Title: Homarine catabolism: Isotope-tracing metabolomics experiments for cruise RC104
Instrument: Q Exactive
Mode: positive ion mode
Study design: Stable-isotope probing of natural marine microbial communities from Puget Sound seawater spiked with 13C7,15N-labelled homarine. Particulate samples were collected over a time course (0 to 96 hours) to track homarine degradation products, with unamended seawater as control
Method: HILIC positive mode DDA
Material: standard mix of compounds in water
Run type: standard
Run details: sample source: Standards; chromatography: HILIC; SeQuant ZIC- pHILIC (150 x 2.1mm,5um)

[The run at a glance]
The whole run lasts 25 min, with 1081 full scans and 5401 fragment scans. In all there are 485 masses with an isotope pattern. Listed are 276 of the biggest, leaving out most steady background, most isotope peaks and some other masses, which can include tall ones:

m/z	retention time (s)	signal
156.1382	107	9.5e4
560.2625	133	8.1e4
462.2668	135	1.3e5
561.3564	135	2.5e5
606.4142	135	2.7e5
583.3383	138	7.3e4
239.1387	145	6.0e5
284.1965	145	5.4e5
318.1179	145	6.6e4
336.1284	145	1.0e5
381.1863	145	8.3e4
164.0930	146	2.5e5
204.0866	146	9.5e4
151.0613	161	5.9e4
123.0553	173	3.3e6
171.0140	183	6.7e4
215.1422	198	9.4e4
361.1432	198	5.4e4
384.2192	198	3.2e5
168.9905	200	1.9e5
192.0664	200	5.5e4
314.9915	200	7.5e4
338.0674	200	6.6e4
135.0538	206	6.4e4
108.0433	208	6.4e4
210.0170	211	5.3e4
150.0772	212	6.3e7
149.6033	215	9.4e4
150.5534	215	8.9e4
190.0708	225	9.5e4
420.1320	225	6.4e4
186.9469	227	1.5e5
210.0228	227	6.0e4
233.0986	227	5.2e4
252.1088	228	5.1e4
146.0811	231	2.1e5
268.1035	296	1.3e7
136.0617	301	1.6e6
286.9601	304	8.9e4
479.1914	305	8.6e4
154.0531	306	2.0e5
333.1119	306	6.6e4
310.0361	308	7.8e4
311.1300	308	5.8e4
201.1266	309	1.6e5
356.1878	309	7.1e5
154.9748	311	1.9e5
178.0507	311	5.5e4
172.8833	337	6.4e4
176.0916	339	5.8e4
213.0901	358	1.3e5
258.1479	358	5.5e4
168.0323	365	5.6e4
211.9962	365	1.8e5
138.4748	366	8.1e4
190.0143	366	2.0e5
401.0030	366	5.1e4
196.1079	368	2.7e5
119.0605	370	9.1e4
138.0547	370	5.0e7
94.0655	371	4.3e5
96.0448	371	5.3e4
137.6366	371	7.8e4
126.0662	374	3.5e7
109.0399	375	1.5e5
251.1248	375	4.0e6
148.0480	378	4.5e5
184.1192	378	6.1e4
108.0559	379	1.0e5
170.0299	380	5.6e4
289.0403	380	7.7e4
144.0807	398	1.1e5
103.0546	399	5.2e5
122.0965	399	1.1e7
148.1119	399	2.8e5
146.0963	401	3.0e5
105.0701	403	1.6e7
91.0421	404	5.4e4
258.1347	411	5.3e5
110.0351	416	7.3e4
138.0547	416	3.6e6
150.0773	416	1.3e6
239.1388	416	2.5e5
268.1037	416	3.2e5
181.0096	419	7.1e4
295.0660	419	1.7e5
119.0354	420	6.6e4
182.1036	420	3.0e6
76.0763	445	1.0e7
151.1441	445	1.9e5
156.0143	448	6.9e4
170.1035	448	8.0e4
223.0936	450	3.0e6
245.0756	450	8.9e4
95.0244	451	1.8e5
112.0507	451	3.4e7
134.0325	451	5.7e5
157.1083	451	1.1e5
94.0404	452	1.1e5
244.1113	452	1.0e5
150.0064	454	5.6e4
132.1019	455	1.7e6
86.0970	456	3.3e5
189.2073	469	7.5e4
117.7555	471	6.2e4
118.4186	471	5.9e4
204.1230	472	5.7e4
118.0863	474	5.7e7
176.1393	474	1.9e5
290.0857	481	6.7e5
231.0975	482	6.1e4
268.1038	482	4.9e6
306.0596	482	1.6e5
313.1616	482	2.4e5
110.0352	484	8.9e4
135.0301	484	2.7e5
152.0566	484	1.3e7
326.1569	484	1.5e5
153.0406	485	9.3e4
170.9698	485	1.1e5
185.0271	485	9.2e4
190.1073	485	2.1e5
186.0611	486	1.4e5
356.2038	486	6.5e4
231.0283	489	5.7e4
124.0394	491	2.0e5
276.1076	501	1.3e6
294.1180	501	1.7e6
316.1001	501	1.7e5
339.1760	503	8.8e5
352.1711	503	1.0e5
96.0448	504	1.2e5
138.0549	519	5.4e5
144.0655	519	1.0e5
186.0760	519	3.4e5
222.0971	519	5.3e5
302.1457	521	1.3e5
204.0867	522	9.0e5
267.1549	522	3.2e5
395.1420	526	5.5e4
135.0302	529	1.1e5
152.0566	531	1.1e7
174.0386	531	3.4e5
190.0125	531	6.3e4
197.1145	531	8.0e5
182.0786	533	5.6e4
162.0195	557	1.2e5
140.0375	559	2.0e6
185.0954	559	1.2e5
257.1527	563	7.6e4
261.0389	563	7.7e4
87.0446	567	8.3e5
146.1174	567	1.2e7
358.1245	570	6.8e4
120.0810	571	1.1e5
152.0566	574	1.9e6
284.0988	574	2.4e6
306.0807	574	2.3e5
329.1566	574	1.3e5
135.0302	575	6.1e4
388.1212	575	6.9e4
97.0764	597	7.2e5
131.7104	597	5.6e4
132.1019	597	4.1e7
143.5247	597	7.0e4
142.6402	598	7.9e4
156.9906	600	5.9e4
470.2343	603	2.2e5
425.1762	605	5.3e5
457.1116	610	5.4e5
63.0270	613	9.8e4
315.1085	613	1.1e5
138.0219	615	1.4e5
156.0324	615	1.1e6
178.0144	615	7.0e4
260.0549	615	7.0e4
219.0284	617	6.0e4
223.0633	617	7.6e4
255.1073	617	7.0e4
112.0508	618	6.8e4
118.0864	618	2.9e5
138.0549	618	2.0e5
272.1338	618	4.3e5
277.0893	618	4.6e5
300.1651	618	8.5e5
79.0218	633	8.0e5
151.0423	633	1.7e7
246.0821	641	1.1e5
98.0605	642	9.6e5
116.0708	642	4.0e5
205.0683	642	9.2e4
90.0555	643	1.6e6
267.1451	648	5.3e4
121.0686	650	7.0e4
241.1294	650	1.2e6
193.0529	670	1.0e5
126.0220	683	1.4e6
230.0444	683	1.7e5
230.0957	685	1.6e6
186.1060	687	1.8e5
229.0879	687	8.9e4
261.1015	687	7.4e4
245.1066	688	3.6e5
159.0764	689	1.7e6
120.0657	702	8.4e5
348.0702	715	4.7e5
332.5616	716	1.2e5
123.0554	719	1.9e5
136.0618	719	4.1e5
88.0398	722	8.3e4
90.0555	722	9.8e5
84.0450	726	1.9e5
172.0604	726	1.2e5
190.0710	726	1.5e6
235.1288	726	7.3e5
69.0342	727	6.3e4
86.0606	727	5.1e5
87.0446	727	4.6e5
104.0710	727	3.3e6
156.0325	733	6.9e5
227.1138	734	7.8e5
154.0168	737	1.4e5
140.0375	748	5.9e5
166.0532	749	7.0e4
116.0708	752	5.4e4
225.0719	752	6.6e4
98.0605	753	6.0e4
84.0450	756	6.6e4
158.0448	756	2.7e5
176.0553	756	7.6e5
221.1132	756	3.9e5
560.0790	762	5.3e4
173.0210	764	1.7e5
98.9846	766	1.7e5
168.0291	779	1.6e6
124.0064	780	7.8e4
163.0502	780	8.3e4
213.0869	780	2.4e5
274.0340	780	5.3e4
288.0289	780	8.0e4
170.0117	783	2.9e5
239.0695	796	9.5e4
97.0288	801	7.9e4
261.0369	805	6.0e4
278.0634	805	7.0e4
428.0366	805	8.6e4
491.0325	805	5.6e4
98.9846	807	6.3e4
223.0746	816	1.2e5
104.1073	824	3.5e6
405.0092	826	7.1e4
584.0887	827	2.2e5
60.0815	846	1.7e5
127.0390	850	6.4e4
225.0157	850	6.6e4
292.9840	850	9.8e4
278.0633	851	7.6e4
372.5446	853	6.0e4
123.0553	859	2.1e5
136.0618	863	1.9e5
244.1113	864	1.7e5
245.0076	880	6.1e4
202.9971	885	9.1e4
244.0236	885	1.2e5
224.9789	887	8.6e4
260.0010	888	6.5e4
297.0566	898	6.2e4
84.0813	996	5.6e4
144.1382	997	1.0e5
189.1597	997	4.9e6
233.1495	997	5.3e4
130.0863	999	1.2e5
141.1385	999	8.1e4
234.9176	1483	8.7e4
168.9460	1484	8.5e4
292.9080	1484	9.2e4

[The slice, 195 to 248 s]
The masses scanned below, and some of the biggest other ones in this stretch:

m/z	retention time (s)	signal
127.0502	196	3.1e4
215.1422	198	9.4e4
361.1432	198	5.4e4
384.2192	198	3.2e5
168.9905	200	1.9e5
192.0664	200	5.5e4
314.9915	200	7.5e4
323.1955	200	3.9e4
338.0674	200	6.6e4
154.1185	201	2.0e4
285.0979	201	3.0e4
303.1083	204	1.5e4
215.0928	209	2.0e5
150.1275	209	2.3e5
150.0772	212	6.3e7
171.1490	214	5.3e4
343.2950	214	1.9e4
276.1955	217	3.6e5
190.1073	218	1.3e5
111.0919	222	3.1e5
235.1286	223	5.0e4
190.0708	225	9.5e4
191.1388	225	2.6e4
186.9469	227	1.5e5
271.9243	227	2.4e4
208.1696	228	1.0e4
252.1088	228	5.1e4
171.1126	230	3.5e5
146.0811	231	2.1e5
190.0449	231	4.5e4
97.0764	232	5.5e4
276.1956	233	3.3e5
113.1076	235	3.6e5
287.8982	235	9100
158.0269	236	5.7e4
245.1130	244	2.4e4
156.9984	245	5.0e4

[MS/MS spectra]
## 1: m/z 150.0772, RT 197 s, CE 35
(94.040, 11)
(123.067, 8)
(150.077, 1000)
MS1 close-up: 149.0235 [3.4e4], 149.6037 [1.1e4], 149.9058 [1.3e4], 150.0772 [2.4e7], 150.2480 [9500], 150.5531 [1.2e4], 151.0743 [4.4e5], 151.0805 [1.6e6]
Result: Tentatively CNc1ncnc2nc[nH]c12 (C6H7N5, [M+H]+). Confidence 0.57.
Peaks: 150.077 precursor; 123.067 C5H7N4+ (HCN lost); 94.040 C4H4N3+ (C2H4N2 lost)
Ranked candidates for C6H7N5 [M+H]+: CNc1ncnc2nc[nH]c12: 0.57; 3-methyladenine, Cn1cnc(N)c2ncnc1-2: 0.08; none of these: 0.35

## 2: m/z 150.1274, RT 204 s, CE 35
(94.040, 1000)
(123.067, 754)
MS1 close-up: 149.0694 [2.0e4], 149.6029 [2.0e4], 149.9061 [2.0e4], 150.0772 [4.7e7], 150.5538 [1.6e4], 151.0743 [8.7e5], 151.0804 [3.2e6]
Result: Composition C10H16N+; not identified further. This scan alone may not settle the call. The spectrum may be mixed.

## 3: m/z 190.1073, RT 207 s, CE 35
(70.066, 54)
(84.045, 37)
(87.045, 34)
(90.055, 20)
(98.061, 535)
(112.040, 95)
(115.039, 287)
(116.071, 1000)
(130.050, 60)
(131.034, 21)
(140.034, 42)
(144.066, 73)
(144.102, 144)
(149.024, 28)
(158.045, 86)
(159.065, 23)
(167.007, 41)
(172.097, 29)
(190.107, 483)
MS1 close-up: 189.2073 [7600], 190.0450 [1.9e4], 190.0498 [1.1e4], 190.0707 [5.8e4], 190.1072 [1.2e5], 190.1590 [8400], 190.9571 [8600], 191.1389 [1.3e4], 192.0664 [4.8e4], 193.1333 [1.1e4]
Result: Composition C8H16NO4+; not identified further. Confidence 1.00. Class: Carboxylic acids and derivatives.
Peaks: 190.107 precursor; 144.102 C7H14NO2+ (CH2O2 lost); 144.066 C6H10NO3+ (C2H6O lost); 130.050 C5H8NO3+ (C3H8O lost); 116.071 C5H10NO2+ (C3H6O2 lost); 115.039 C5H7O3+ (C3H9NO lost); 112.040 C5H6NO2+; 98.061 C5H8NO+ (C3H8O3 lost); 70.066 C4H8N+

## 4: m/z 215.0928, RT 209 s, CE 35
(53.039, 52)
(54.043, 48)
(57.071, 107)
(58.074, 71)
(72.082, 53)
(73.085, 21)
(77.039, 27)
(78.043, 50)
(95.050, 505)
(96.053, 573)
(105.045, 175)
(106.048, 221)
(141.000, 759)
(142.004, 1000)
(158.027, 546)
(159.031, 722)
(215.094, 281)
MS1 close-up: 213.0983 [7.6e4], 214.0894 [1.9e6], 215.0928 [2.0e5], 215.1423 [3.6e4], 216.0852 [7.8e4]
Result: Mass differences fit C4H8 to 159.031. By mass alone: 105.045 C6H5N2+, 95.050 C6H7O+.

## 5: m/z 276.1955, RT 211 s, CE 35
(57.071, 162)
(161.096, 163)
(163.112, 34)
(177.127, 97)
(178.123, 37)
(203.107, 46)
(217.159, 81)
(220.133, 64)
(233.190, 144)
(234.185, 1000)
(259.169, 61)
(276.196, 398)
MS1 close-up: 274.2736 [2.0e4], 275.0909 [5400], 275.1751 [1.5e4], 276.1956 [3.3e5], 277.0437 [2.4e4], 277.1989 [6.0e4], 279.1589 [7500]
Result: Composition C17H26NO2+; not identified further. Confidence 0.93.
Peaks: 276.196 precursor; 259.169 C17H23O2+ (NH3 lost); 234.185 C15H24NO+ (C2H2O lost); 233.190 C16H25O+ (HNCO lost); 220.133 C13H18NO2+ (C4H8 lost); 217.159 C15H21O+ (C2H5NO lost); 203.107 C13H15O2+ (C4H11N lost); 177.127 C12H17O+ (C5H9NO lost); 161.096 C11H13O+; 57.071 C4H9+

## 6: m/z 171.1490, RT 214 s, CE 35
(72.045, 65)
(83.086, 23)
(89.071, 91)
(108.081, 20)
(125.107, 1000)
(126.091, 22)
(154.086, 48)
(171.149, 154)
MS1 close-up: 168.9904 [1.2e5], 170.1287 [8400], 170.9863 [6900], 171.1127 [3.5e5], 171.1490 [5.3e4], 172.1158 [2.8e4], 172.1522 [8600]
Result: Best ion formula, uncertain: C9H19N2O+. This ion alone may not settle the call. Confidence 0.83. The spectrum may be mixed.
Peaks: 171.149 precursor; 125.107 C7H13N2+ (C2H6O lost); 89.071 C3H9N2O+ (C6H10 lost); 72.045 C3H6NO+ (C6H13N lost)

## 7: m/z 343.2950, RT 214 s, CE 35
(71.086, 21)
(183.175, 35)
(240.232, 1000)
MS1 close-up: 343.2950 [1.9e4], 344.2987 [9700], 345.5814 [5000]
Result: [M]+, C19H39N2O3, CCCCCCCCCCCC(=O)NCCC[N+](C)(C)CC(=O)O, Lauramidopropyl betaine [level 2] The spectrum does not place double bonds or branches. Class: Carboxylic acids and derivatives.
Peaks: 240.232 C15H30NO+; 71.086 C5H11+

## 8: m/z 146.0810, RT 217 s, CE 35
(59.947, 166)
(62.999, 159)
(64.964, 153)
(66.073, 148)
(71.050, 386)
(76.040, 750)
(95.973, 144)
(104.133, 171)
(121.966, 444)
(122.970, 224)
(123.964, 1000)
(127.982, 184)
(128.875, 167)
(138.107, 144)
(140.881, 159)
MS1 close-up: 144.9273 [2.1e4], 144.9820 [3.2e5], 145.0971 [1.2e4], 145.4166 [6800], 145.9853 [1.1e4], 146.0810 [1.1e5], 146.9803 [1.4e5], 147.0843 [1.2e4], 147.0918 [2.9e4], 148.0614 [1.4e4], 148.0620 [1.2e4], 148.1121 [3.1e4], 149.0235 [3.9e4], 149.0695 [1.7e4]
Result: Best ion formula, uncertain: C6H12NO3+. This ion alone may not settle the call. Much of the strong signal is not assigned to this ion.

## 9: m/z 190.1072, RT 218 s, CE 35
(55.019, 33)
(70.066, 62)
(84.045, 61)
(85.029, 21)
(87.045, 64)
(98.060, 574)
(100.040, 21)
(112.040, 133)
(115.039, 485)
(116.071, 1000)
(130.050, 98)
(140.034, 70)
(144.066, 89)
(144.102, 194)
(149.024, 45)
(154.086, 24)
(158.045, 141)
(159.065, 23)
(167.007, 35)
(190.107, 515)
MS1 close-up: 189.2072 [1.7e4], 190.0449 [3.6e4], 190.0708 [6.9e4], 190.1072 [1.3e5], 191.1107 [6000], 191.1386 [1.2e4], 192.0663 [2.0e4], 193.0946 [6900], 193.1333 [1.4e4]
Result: Composition C8H16NO4+; not identified further. Confidence 1.00. Class: Carboxylic acids and derivatives.
Peaks: 190.107 precursor; 144.102 C7H14NO2+ (CH2O2 lost); 144.066 C6H10NO3+ (C2H6O lost); 130.050 C5H8NO3+ (C3H8O lost); 116.071 C5H10NO2+ (C3H6O2 lost); 115.039 C5H7O3+ (C3H9NO lost); 112.040 C5H6NO2+; 98.060 C5H8NO+ (C3H8O3 lost); 87.045 C4H7O2+; 84.045 C4H6NO+; 70.066 C4H8N+

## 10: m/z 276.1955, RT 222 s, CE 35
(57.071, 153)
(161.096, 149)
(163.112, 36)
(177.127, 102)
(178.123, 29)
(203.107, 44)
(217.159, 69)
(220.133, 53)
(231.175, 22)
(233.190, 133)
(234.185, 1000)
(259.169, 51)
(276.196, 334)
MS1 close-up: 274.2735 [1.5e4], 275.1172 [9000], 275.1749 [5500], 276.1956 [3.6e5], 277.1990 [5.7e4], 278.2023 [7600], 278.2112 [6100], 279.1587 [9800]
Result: Composition C17H26NO2+; not identified further. Confidence 0.93.
Peaks: 276.196 precursor; 259.169 C17H23O2+ (NH3 lost); 234.185 C15H24NO+ (C2H2O lost); 233.190 C16H25O+ (HNCO lost); 220.133 C13H18NO2+ (C4H8 lost); 217.159 C15H21O+ (C2H5NO lost); 203.107 C13H15O2+ (C4H11N lost); 177.127 C12H17O+ (C5H9NO lost); 161.096 C11H13O+; 57.071 C4H9+
Ranked candidates for C17H25NO2 [M+H]+: CC(C)(C)c1cc(C2CC(=O)N2)cc(C(C)(C)C)c1O (in silico): 0.10; 3-(3,5-ditert-butyl-2-hydroxyphenyl)prop-2-enamide, CC(C)(C)c1cc(C=CC(N)=O)c(O)c(C(C)(C)C)c1: 0.03; none of these: 0.87

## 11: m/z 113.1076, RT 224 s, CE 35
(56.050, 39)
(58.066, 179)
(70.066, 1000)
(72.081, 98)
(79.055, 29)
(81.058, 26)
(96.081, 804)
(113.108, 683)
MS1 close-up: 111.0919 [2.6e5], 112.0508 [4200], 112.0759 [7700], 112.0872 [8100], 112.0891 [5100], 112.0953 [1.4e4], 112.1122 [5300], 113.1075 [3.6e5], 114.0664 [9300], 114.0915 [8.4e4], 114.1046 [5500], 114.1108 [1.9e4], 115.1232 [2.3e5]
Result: Likely formula C6H12N2 ([M+H]+, ion C6H13N2+). Confidence 0.96.
Peaks: 113.108 precursor; 96.081 C6H10N+ (NH3 lost); 72.081 C4H10N+ (C2H3N lost); 70.066 C4H8N+ (C2H5N lost); 58.066 C3H8N+ (C3H5N lost)

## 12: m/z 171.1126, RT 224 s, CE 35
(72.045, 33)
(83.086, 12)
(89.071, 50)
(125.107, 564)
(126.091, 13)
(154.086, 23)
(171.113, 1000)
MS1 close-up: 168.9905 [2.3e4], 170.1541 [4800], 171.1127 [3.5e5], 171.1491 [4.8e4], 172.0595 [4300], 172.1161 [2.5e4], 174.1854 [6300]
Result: Composition C8H15N2O2+; not identified further. Confidence 0.99.
Peaks: 171.113 precursor; 154.086 C8H12NO2+ (NH3 lost); 125.107 C7H13N2+ (CH2O2 lost); 89.071 C3H9N2O+ (C5H6O lost); 72.045 C3H6NO+ (C5H9NO lost)

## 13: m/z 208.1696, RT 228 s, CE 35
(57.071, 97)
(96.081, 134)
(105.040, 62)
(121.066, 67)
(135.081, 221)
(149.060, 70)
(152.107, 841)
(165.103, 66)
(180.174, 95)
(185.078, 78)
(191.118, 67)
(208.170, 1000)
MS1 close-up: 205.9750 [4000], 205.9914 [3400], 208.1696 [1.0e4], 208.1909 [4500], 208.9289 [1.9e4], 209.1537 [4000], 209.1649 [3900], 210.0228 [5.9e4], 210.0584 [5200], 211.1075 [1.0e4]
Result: Composition C13H22NO+; not identified further. Confidence 0.98.
Peaks: 208.170 precursor; 180.174 C12H22N+ (CO lost); 152.107 C9H14NO+ (C4H8 lost); 135.081 C9H11O+ (C4H11N lost); 96.081 C6H10N+; 57.071 C4H9+
Ranked candidates for C13H21NO [M+H]+: 4-[2-(tert-butylamino)ethyl]-2-methylphenol, Cc1cc(CCNC(C)(C)C)ccc1O: 0.10; 4-[3-(tert-butylamino)propyl]phenol, CC(C)(C)NCCCc1ccc(O)cc1: 0.06; none of these: 0.84

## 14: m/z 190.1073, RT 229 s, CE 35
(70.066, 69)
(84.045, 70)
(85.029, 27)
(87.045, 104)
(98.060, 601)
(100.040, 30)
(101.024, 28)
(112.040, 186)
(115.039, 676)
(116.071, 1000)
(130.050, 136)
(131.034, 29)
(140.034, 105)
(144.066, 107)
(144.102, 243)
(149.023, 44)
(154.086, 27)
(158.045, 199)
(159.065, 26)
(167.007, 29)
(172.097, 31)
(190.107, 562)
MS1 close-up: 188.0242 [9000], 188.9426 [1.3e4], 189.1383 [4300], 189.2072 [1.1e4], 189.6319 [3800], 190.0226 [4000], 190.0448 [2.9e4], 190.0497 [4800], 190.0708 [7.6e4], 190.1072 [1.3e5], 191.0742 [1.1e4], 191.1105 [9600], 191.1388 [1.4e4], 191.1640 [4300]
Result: Composition C8H16NO4+; not identified further. Confidence 1.00. Class: Carboxylic acids and derivatives.
Peaks: 190.107 precursor; 144.102 C7H14NO2+ (CH2O2 lost); 144.066 C6H10NO3+ (C2H6O lost); 130.050 C5H8NO3+ (C3H8O lost); 116.071 C5H10NO2+ (C3H6O2 lost); 115.039 C5H7O3+ (C3H9NO lost); 112.040 C5H6NO2+; 98.060 C5H8NO+ (C3H8O3 lost); 87.045 C4H7O2+; 84.045 C4H6NO+; 70.066 C4H8N+

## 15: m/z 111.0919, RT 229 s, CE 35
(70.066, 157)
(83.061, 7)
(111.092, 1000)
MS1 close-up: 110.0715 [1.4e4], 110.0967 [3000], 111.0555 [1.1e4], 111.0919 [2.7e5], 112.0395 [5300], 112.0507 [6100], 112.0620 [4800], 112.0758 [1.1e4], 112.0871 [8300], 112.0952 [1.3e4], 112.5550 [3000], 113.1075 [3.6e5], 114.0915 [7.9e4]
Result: Composition C6H11N2+; not identified further. Confidence 1.00.
Peaks: 111.092 precursor; 83.061 C4H7N2+ (C2H4 lost); 70.066 C4H8N+ (C2H3N lost)

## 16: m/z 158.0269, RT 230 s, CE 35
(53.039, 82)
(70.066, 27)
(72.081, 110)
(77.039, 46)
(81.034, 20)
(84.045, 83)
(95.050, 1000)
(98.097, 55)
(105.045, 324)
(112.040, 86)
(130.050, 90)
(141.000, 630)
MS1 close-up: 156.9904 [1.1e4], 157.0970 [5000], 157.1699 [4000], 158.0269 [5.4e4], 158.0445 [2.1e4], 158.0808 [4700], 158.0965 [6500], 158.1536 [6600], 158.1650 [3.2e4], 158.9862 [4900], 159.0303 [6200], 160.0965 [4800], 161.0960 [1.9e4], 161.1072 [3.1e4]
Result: Neutral formula C6H7NO2S ([M+H]+); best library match Benzenesulfonamide, SMILES N=S(=O)(O)c1ccccc1.
Peaks: 141.000 C6H5O2S+ (NH3 lost); 95.050 C6H7O+ (HNOS lost); 81.034 C5H5O+ (CH3NOS lost); 77.039 C6H5+ phenyl; 53.039 C4H5+

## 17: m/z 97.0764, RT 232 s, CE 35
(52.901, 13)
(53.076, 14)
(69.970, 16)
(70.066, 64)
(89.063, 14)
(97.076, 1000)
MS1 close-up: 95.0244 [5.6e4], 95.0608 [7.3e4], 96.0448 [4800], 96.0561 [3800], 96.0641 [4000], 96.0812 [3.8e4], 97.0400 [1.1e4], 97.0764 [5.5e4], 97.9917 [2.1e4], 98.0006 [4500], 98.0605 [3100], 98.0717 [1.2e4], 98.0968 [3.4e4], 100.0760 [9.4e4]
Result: Mass differences fit HCN to 70.066. By mass alone: 70.066 C4H8N+. Possible markers: 70.066 (proline immonium).

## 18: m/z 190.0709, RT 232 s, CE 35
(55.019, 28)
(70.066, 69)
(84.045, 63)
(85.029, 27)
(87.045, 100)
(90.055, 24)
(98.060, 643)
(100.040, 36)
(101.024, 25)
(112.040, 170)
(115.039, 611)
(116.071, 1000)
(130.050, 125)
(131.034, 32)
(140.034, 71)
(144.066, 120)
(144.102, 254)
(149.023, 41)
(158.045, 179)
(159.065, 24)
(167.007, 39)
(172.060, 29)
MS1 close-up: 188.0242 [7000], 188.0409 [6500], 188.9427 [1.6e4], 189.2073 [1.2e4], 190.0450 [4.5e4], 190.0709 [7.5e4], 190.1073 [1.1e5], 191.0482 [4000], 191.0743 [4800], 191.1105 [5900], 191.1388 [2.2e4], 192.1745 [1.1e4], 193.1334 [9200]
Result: Likely formula C7H11NO5 ([M+H]+, ion C7H12NO5+). Confidence 0.99. Class: Carboxylic acids and derivatives.
Peaks: 158.045 C6H8NO4+ (CH4O lost); 144.066 C6H10NO3+ (CH2O2 lost); 140.034 C6H6NO3+; 130.050 C5H8NO3+ (C2H4O2 lost); 116.071 C5H10NO2+ (C2H2O3 lost); 115.039 C5H7O3+ (C2H5NO2 lost); 112.040 C5H6NO2+ (C2H6O3 lost); 98.060 C5H8NO+ (C2H4O4 lost); 87.045 C4H7O2+; 84.045 C4H6NO+; 70.066 C4H8N+

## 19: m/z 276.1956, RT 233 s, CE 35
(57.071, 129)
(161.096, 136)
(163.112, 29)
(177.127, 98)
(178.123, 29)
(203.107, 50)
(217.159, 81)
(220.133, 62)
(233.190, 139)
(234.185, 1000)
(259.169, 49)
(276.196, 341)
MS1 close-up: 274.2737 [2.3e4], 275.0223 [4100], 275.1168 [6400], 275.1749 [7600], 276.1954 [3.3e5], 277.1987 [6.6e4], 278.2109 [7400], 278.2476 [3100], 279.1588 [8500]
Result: Composition C17H26NO2+; not identified further. Confidence 0.93.
Peaks: 276.196 precursor; 259.169 C17H23O2+ (NH3 lost); 234.185 C15H24NO+ (C2H2O lost); 233.190 C16H25O+ (HNCO lost); 220.133 C13H18NO2+ (C4H8 lost); 217.159 C15H21O+ (C2H5NO lost); 203.107 C13H15O2+ (C4H11N lost); 177.127 C12H17O+ (C5H9NO lost); 161.096 C11H13O+; 57.071 C4H9+

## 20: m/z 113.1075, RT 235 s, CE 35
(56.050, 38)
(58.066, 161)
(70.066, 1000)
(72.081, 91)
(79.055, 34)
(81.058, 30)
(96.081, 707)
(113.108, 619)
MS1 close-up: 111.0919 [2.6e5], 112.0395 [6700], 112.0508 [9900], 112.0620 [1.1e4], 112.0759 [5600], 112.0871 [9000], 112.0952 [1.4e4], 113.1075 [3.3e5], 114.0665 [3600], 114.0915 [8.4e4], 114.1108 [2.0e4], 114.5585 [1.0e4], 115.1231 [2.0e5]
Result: Likely formula C6H12N2 ([M+H]+, ion C6H13N2+). Confidence 0.96.
Peaks: 113.108 precursor; 96.081 C6H10N+ (NH3 lost); 72.081 C4H10N+ (C2H3N lost); 70.066 C4H8N+ (C2H5N lost); 58.066 C3H8N+ (C3H5N lost)

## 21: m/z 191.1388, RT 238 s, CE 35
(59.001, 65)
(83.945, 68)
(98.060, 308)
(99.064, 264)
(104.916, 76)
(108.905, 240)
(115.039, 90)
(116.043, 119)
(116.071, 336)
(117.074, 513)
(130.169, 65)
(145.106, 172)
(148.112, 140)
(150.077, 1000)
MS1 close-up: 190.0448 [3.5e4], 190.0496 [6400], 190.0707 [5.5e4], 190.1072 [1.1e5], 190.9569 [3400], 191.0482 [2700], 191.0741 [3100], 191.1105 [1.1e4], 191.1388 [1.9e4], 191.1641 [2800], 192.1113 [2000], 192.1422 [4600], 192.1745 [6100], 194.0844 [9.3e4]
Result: By mass alone: 116.071 C5H10NO2+. The spectrum may be mixed.

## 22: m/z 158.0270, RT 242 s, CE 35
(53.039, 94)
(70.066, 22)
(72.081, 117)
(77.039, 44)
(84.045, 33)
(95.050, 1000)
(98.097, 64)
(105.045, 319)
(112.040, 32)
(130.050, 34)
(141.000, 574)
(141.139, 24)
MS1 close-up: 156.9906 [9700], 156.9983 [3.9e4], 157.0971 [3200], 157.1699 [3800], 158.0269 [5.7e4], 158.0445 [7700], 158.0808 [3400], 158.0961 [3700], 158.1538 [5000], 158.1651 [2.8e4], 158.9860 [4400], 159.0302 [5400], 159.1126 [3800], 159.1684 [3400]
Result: Putatively Benzenesulfonamide (C6H7NO2S, [M+H]+): N=S(=O)(O)c1ccccc1.
Peaks: 141.000 C6H5O2S+ (NH3 lost); 95.050 C6H7O+ (HNOS lost); 77.039 C6H5+ phenyl; 53.039 C4H5+

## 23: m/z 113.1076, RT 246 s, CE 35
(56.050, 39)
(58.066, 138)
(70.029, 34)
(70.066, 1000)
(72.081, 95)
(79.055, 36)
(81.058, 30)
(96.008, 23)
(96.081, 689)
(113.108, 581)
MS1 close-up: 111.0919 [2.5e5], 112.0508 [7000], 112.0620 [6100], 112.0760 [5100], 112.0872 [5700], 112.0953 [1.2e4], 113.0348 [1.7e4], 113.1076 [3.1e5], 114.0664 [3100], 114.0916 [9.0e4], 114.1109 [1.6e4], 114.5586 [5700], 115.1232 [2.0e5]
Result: Likely formula C6H12N2 ([M+H]+, ion C6H13N2+). Confidence 0.96.
Peaks: 113.108 precursor; 96.081 C6H10N+ (NH3 lost); 72.081 C4H10N+ (C2H3N lost); 70.066 C4H8N+ (C2H5N lost); 58.066 C3H8N+ (C3H5N lost)

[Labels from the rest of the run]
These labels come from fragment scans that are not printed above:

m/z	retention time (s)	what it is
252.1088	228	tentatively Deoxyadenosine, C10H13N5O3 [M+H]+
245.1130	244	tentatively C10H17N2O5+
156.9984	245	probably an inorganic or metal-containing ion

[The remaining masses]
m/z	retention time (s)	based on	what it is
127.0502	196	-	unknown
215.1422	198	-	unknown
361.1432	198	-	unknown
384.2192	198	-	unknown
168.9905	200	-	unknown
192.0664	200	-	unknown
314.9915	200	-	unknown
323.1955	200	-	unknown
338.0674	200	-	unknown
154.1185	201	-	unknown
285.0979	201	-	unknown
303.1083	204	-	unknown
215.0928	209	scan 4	unknown
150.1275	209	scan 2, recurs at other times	probably C10H16N+ (the spectrum may be mixed) (perhaps background, or a peak's tail)
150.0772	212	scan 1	tentatively CNc1ncnc2nc[nH]c12, C6H7N5 [M+H]+
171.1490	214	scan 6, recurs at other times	tentatively C9H19N2O+ (the spectrum may be mixed) (perhaps background, or a peak's tail)
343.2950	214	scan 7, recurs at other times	putatively Lauramidopropyl betaine or an isomer, C19H39N2O3 [M]+, usually a lab contaminant (perhaps background, or a peak's tail)
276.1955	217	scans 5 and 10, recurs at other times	C17H26NO2+ (perhaps background, or a peak's tail)
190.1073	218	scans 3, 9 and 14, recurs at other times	C8H16NO4+ (perhaps background, or a peak's tail)
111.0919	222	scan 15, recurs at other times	C6H11N2+ (perhaps background, or a peak's tail)
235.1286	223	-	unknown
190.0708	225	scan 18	probably C7H11NO5 [M+H]+
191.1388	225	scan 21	unknown
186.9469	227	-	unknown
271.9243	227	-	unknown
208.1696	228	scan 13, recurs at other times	C13H22NO+ (perhaps background, or a peak's tail)
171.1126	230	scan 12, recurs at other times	C8H15N2O2+ (perhaps background, or a peak's tail)
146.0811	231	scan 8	tentatively C6H12NO3+ (the spectrum may be mixed)
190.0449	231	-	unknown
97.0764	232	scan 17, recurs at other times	unknown (perhaps background, or a peak's tail)
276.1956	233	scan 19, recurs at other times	C17H26NO2+ (perhaps background, or a peak's tail)
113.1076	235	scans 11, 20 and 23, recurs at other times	probably C6H12N2 [M+H]+ (perhaps background, or a peak's tail)
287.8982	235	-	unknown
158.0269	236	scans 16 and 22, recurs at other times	putatively Benzenesulfonamide, C6H7NO2S [M+H]+ (perhaps background, or a peak's tail)